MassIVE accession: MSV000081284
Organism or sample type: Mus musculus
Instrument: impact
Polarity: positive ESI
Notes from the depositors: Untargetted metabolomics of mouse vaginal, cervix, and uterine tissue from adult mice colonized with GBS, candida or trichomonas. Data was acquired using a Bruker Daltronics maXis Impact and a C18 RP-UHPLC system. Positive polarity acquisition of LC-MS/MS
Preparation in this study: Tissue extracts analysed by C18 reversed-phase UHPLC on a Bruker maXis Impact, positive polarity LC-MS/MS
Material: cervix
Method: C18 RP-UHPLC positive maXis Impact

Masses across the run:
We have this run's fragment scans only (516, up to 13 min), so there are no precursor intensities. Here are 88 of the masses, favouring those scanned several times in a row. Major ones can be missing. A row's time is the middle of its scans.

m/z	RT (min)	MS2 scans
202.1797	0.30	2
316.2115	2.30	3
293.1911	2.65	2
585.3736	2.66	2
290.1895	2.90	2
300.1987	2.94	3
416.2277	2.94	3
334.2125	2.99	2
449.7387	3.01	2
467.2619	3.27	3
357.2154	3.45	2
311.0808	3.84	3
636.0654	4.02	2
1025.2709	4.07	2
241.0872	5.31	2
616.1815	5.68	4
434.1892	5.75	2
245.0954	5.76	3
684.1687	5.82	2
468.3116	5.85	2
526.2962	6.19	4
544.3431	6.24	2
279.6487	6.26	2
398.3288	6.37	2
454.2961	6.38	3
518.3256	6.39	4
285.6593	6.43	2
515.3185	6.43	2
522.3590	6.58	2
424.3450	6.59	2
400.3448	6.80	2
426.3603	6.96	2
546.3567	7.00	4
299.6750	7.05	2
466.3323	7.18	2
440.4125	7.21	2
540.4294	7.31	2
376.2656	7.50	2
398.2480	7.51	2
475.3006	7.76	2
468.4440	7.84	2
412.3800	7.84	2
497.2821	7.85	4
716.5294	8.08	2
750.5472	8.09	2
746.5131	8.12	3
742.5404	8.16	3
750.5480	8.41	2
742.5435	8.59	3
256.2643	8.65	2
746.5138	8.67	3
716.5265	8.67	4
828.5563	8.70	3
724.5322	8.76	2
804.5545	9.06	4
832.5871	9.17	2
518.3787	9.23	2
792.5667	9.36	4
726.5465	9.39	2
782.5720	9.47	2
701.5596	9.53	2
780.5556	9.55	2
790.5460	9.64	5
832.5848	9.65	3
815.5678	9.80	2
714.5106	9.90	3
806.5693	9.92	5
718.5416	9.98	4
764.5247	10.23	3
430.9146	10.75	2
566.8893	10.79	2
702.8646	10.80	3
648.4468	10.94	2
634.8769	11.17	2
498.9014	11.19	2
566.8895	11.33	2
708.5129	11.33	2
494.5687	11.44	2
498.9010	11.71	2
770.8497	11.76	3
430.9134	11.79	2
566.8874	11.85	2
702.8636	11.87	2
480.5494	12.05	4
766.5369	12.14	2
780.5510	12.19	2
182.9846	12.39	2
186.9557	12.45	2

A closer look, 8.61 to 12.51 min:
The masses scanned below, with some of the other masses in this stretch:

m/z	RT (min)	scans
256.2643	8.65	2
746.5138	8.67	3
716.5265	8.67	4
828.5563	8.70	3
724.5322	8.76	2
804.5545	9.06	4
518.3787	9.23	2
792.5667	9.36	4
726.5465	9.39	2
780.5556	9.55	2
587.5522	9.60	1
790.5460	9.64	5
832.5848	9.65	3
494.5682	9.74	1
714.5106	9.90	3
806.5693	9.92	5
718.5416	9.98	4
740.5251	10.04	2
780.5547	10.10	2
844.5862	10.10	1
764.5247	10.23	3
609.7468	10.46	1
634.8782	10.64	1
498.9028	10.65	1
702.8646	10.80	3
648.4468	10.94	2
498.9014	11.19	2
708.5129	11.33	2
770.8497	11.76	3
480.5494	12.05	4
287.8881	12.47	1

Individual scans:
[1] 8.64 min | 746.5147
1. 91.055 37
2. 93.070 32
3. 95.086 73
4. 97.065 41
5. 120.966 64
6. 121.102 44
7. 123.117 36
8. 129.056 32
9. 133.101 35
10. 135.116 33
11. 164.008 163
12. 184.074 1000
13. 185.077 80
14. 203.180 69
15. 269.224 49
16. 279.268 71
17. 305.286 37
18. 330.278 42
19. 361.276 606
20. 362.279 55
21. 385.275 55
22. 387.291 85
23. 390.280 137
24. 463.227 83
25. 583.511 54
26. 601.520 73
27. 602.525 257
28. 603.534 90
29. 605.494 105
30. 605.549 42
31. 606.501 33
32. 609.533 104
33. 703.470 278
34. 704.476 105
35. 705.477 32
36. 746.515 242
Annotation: Best ion formula, uncertain: C41H74NNaO7P+.
Assigned peaks:
- 746.515 C41H74NNaO7P+ precursor
- 703.470 C39H69NaO7P+
- 463.227 C23H37NaO6P+
- 387.291 C25H39O3+
- 361.276 C23H37O3+
- 203.180 C15H23+
- 164.008 C2H8NNaO4P+
- 121.102 C9H13+
- 97.065 C6H9O+
- 95.086 C7H11+

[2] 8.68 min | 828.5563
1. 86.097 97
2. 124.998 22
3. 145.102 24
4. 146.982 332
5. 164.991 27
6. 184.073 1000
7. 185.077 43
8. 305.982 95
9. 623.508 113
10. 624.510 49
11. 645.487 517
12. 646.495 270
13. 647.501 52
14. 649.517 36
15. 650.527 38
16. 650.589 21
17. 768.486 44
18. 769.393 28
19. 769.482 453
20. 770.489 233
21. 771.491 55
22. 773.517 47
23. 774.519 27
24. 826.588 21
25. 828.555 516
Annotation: Best ion formula, uncertain: C46H80NNaO8P+. Class: Glycerophospholipids.
Assigned peaks:
- 828.555 C46H80NNaO8P+ precursor
- 770.489 C43H72NaO8P+•
- 769.482 C43H71NaO8P+
- 623.508 C41H67O4+
- 146.982 C2H5NaO4P+
- 86.097 C5H12N+

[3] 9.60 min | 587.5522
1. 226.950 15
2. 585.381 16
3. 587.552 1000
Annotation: Likely inorganic or metal-containing ion. This scan alone may not settle the call.

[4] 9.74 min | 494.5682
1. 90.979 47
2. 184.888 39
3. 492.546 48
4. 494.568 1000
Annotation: Likely inorganic or metal-containing ion. This scan alone may not settle the call.

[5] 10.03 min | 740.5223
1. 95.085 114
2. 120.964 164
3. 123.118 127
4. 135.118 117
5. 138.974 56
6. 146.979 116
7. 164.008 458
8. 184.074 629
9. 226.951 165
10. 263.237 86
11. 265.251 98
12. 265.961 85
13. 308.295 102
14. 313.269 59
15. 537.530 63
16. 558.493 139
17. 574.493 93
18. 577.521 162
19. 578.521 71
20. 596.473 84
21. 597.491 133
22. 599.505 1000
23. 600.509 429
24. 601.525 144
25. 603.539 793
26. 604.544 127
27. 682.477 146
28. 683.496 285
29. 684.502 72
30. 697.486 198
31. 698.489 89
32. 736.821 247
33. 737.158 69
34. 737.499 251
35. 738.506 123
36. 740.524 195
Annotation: Composition C41H75NO8P+; not identified further. Class: Glycerophospholipids. This scan alone may not settle the call.
Assigned peaks:
- 740.524 C41H75NO8P+ precursor
- 697.486 C39H70O8P+
- 603.539 C39H71O4+
- 601.525 C39H69O4+
- 599.505 C39H67O4+
- 577.521 C37H69O4+
- 558.493 C36H64NO3+
- 308.295 C20H38NO+
- 263.237 C18H31O+
- 135.118 C10H15+
- 123.118 C9H15+
- 95.085 C7H11+

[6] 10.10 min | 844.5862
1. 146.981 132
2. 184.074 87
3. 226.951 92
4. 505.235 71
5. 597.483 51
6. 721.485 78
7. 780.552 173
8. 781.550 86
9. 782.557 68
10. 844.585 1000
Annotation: Best ion formula, uncertain: C49H83NO8P+.
Assigned peaks:
- 844.585 C49H83NO8P+ precursor
- 780.552 C44H79NO8P+
- 721.485 C41H70O8P+
- 505.235 C27H38O7P+

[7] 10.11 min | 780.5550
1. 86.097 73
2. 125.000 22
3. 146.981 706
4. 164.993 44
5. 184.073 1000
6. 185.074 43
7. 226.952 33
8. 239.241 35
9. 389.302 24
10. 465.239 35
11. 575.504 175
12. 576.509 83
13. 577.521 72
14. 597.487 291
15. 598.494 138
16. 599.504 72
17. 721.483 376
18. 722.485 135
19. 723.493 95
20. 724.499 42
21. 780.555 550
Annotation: Best ion formula, uncertain: C42H80NNaO8P+. Class: Glycerophospholipids.
Assigned peaks:
- 780.555 C42H80NNaO8P+ precursor
- 723.493 C39H73NaO8P+
- 721.483 C39H71NaO8P+
- 598.494 C33H70NNaO4P+
- 164.993 C2H7NaO5P+
- 86.097 C5H12N+

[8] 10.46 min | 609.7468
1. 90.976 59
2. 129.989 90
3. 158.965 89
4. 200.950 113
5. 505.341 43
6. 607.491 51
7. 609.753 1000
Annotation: Likely inorganic or metal-containing ion. This scan alone may not settle the call.

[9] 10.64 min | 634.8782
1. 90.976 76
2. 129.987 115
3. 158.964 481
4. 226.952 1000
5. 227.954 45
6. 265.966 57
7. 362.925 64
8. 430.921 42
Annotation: Likely salt cluster ion.

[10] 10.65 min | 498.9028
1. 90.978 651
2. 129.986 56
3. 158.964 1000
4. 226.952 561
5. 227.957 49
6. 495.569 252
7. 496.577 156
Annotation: Likely salt cluster ion.

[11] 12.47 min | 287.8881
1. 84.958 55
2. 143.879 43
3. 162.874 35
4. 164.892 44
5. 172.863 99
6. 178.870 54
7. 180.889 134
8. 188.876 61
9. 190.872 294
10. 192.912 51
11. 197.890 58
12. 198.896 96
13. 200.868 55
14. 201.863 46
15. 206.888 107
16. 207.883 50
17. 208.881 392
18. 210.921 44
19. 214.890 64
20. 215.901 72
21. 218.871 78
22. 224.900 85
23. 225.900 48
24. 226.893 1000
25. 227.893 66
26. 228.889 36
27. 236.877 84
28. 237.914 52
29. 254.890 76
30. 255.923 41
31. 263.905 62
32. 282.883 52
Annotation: Likely inorganic or metal-containing ion.

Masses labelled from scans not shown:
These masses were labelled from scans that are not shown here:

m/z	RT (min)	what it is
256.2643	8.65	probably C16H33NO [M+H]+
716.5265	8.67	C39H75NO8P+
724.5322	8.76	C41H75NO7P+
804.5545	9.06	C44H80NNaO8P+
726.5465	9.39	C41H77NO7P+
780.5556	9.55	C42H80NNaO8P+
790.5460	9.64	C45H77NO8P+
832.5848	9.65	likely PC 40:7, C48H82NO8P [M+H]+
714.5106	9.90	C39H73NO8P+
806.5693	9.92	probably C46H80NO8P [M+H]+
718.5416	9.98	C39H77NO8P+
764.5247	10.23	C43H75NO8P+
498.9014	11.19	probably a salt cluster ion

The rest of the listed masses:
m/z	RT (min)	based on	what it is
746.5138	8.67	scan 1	tentatively C41H74NNaO7P+
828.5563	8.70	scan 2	tentatively C46H80NNaO8P+
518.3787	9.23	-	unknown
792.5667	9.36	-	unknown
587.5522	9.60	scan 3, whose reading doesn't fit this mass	unknown
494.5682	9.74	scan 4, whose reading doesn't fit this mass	unknown
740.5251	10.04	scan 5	probably C41H75NO8P+
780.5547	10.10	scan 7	tentatively C42H80NNaO8P+
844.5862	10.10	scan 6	tentatively C49H83NO8P+
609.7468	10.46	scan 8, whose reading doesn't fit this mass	unknown
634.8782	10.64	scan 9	probably a salt cluster ion
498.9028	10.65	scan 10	probably a salt cluster ion
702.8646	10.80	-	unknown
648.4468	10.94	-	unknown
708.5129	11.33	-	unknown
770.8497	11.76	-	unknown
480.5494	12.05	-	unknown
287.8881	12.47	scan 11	probably an inorganic or metal-containing ion